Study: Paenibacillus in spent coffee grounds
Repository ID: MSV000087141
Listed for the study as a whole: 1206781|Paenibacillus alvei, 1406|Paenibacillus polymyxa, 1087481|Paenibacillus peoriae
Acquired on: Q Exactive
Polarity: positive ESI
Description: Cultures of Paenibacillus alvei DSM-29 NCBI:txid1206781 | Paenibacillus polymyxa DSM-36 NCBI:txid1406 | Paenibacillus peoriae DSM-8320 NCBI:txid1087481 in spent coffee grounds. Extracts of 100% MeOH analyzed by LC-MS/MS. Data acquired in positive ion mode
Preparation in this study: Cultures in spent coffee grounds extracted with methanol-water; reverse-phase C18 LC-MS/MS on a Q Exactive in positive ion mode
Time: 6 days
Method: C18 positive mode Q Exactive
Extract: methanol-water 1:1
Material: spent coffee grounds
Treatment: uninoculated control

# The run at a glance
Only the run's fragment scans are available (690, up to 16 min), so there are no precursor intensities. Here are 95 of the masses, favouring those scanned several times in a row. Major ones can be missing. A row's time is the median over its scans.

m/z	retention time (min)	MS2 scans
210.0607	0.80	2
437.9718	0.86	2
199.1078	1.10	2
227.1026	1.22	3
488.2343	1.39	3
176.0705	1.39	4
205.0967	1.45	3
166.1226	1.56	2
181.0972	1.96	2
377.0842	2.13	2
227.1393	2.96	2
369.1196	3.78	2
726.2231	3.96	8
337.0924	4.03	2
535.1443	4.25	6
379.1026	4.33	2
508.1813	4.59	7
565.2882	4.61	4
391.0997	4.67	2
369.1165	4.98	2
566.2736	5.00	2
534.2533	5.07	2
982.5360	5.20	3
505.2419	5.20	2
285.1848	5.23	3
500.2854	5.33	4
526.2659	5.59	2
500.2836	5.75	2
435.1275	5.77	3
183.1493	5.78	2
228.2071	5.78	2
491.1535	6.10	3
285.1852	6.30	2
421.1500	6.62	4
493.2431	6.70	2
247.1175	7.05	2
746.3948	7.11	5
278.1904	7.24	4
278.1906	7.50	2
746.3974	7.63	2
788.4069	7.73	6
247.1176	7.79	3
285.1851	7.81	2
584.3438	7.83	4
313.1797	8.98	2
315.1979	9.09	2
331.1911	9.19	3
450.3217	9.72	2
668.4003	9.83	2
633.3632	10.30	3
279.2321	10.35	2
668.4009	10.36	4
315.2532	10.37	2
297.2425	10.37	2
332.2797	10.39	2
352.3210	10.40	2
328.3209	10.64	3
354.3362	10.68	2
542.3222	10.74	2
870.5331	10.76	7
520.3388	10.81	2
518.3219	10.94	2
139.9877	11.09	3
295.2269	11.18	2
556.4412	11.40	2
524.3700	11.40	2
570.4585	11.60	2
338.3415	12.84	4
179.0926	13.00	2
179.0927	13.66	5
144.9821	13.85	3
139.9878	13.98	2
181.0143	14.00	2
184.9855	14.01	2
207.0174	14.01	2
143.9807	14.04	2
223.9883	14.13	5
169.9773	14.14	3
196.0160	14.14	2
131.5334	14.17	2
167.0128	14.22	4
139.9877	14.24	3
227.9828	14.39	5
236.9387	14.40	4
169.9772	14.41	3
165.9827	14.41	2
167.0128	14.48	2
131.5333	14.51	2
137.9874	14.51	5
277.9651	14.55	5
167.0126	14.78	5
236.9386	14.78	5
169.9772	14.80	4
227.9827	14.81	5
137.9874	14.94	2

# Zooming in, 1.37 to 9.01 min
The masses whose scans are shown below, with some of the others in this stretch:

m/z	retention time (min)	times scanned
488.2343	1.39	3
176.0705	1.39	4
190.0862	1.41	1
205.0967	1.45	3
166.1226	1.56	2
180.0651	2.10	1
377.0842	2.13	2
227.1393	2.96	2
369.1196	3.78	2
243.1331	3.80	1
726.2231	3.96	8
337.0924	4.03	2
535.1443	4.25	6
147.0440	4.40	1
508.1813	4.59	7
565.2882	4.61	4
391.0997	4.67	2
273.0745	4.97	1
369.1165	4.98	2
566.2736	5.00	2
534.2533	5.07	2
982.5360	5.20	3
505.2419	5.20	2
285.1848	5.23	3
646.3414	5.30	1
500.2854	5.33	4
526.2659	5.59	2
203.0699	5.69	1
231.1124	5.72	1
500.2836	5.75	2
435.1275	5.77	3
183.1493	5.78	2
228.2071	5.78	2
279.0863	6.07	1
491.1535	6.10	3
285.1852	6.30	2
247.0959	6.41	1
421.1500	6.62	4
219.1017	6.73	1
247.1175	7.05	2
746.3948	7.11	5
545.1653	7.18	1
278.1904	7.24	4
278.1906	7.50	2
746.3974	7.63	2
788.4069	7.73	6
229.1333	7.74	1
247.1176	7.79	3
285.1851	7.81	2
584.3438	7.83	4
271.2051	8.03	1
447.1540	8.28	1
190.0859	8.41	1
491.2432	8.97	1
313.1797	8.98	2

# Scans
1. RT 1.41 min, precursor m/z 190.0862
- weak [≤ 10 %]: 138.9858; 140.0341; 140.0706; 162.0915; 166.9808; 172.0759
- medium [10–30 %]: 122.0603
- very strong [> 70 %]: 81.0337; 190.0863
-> The ion is C11H12NO2+. (p = 0.99).
Chance of each structure for C11H11NO2 [M+H]+:
  4-(furan-2-ylmethylamino)phenol, Oc1ccc(NCc2ccco2)cc1 (0.07)
  2-Acetyl-1-furfurylpyrrole, CC(=O)c1cccn1Cc1ccco1 (0.05)
  none of these (0.88)

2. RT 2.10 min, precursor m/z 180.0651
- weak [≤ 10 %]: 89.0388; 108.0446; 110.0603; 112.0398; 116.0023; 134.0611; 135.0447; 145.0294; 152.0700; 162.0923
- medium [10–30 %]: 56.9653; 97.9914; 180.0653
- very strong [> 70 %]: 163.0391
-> The ion is C9H10NO3+. (p = 1.00)

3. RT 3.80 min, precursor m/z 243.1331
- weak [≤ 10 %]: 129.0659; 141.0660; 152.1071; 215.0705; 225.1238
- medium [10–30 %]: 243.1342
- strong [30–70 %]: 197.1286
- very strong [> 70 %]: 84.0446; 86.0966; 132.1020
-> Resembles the [M+H]+ spectrum of Pyroglutamylvaline (CC(C)C(NC(=O)C1CCC(=O)N1)C(=O)O, m/z 229.1183); the precursor differs by +CH2. (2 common, 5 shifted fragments) So [M+H]+ of C11H18N2O4. Suggests one more CH2 (methylated form or homolog). Treat the relationship as a lead only.

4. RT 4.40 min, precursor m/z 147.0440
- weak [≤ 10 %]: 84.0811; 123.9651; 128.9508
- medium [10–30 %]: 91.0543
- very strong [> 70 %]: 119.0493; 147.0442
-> The ion is C9H7O2+. (p = 1.00)

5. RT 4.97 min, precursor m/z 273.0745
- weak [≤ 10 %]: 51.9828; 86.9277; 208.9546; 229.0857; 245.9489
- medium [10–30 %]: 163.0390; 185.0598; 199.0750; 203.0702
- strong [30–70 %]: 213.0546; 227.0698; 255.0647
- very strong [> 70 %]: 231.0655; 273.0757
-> The ion is C15H13O5+. (p = 1.00)

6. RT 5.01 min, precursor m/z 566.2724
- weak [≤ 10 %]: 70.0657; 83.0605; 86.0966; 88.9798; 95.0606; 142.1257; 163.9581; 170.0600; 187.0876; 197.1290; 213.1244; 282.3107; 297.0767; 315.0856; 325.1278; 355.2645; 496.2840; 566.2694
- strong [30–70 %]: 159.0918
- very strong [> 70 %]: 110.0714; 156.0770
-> Ion C28H36N7O6+, likely [M+H]+ of C28H35N7O6; structure open. (p = 0.98).
Chance of each structure:
  CCC(C)C(NC(=O)C1CCC(=O)N1)C(=O)NC(Cc1c[nH]c2ccccc12)C(=O)NC(Cc1cnc[nH]1)C(=O)O as [M+H]+ (in silico) (0.14)
  CC(C)CC(NC(=O)C1CCC(=O)N1)C(=O)NC(Cc1c[nH]c2ccccc12)C(=O)NC(Cc1cnc[nH]1)C(=O)O as [M+H]+ (in silico) (0.04)
  CCC(C)C(NC(=O)C(N)CCC(=O)O)C(=O)NC(Cc1c[nH]c2ccccc12)C(=O)NC(Cc1cnc[nH]1)C(=O)O as [M+H-H2O]+ (in silico) (0.03)
  none of these (0.79)

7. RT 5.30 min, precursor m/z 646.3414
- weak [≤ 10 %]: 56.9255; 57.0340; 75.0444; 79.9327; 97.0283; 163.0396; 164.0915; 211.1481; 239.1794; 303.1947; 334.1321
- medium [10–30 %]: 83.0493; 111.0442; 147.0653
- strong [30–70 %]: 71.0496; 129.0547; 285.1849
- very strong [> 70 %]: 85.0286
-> Ion C31H52NO13+, likely [M+NH4]+ of C31H48O13; structure open. (p = 0.96).
Chance of each structure for C31H48O13 [M+NH4]+:
  C=C1C2CCC3C4(C)CC(OC5OC(CO)C(O)C(O)C5OC5OC(C)C(O)C(O)C5O)CC(C(=O)O)C4CCC3(C2)C1O (in silico) (0.17)
  none of these (0.83)

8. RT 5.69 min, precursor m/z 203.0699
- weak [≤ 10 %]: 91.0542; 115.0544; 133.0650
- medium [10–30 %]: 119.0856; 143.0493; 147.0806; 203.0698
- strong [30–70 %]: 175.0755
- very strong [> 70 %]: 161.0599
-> The ion is C12H11O3+. (p = 0.99)

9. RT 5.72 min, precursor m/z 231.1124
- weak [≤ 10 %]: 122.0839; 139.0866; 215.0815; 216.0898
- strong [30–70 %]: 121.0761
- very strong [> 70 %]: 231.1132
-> Ion C13H15N2O2+, likely [M+H]+ of C13H14N2O2; structure open. (p = 0.72)

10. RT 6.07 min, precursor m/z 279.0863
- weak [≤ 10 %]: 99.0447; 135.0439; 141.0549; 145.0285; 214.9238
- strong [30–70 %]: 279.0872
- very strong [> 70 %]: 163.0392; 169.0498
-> Level 4: C14H14O6 | [M+H]+.

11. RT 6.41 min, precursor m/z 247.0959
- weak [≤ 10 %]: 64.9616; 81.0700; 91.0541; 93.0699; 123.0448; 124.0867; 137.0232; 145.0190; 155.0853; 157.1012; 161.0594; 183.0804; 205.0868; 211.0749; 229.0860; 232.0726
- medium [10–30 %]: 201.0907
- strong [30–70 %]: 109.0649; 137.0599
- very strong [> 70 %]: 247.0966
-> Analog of Oxyresveratrol (Oc1cc(O)cc(C=Cc2ccc(O)cc2O)c1); mass difference +2.0157, +H2. (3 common, 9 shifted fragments) So [M+H]+ of C14H14O4. Treat the relationship as a lead only.

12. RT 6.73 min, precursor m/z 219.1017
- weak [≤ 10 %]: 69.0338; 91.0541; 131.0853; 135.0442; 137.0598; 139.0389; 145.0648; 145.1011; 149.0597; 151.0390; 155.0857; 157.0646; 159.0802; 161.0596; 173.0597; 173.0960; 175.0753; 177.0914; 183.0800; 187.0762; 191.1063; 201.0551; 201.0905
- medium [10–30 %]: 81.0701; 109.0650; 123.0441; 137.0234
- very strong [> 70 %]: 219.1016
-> Best ion formula, uncertain: C13H15O3+. (p = 0.69)

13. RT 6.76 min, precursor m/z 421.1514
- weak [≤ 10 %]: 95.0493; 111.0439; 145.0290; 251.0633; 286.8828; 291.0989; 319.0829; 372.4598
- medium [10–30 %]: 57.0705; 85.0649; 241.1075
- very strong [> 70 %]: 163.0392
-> The ion is C21H25O9+. (p = 0.99)

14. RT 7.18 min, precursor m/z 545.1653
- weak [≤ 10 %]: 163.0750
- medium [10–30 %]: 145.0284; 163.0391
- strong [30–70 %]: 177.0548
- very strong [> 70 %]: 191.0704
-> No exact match. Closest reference: 4-Caffeoyl-5-feruloylquinic acid, COc1cc(C=CC(=O)OC2CC(O)(C(=O)O)CC(O)C2OC(=O)C=Cc2ccc(O)c(O)c2)ccc1O ([M+H]+ 531.1497), shifted by +14.0157 (+CH2). (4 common, 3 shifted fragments) Ion C27H29O12+, neutral C27H28O12. Suggests one more CH2 (methylated form or homolog). The scaffold is a hypothesis.

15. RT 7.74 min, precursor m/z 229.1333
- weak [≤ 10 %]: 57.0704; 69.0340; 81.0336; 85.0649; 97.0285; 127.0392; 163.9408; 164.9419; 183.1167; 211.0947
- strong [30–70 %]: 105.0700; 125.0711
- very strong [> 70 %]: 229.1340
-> The ion is C14H17N2O+. (p = 0.99)

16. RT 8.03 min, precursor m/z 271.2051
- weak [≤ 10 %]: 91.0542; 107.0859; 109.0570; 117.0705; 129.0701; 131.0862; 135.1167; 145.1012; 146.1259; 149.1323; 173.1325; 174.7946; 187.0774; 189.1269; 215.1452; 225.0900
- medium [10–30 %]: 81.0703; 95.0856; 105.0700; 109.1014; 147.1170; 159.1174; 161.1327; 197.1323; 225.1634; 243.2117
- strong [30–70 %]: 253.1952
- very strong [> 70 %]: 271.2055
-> The ion is C19H27O+. (p = 1.00)

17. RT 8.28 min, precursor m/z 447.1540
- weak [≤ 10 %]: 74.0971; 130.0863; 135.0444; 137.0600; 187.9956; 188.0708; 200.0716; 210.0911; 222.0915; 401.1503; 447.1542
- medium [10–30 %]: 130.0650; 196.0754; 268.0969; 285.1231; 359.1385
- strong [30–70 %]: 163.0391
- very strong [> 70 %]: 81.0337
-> Ion C25H23N2O6+, likely [M+H]+ of C25H22N2O6; structure open. (p = 1.00).
Chance of each structure for C25H22N2O6 [M+H]+:
  O=C(O)C(Cc1c[nH]c2ccccc12)N(Cc1ccco1)C(=O)C=Cc1ccc(O)c(O)c1 (in silico) (0.22)
  none of these (0.78)

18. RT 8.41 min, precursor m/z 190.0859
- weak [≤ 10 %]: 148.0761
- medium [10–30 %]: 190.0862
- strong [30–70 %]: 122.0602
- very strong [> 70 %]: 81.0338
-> The ion is C11H12NO2+. (p = 0.99).
Chance of each structure for C11H11NO2 [M+H]+:
  4-(furan-2-ylmethylamino)phenol, Oc1ccc(NCc2ccco2)cc1 (0.07)
  2-Acetyl-1-furfurylpyrrole, CC(=O)c1cccn1Cc1ccco1 (0.05)
  none of these (0.88)

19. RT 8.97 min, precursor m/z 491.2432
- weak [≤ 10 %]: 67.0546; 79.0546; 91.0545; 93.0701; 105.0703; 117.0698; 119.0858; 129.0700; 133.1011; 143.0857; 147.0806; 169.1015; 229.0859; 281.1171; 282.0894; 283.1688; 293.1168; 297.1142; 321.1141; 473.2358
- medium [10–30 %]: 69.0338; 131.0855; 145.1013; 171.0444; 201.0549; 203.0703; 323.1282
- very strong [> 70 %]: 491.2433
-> Best ion formula, uncertain: C30H35O6+. (p = 0.80)

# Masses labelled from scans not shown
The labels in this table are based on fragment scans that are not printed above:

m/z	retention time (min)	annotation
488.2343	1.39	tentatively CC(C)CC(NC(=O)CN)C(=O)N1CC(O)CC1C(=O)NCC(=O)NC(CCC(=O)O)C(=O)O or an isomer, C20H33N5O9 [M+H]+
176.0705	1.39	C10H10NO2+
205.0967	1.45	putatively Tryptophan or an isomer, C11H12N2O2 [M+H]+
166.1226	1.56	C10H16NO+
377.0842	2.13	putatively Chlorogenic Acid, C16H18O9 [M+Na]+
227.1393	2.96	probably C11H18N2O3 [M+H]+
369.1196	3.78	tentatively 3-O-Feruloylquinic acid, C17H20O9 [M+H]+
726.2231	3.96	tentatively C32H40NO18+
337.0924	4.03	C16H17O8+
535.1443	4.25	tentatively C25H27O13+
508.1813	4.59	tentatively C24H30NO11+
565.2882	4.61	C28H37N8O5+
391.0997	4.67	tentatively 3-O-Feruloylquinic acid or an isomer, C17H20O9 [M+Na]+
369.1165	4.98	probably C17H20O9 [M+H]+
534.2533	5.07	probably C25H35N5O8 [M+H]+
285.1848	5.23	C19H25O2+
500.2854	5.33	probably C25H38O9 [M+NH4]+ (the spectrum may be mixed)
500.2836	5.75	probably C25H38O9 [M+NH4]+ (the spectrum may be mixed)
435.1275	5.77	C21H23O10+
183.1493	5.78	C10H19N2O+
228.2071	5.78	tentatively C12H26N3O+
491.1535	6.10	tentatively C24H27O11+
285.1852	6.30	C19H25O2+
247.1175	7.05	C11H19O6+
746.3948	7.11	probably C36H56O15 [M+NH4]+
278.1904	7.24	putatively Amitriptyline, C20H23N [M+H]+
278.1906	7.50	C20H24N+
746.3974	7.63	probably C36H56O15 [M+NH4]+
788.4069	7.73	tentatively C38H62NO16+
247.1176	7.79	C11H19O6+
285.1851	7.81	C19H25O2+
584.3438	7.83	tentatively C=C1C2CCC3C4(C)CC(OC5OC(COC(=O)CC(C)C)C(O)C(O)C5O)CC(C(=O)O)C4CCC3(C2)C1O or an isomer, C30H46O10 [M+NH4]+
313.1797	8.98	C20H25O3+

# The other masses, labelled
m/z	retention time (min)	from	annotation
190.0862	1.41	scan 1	C11H12NO2+
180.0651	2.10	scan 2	C9H10NO3+
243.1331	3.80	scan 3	probably C11H18N2O4 [M+H]+
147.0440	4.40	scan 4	C9H7O2+
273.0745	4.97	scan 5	C15H13O5+
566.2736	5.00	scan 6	probably C28H35N7O6 [M+H]+
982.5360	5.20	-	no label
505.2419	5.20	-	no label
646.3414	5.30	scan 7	probably C31H48O13 [M+NH4]+
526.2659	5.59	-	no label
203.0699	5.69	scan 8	C12H11O3+
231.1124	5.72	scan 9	probably C13H14N2O2 [M+H]+
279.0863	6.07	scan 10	probably C14H14O6 [M+H]+
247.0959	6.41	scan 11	probably C14H14O4 [M+H]+
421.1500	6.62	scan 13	C21H25O9+
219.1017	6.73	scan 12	tentatively C13H15O3+
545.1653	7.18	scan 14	probably C27H28O12 [M+H]+
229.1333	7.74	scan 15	C14H17N2O+
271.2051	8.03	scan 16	C19H27O+
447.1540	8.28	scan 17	probably C25H22N2O6 [M+H]+
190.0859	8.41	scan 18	C11H12NO2+
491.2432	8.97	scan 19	tentatively C30H35O6+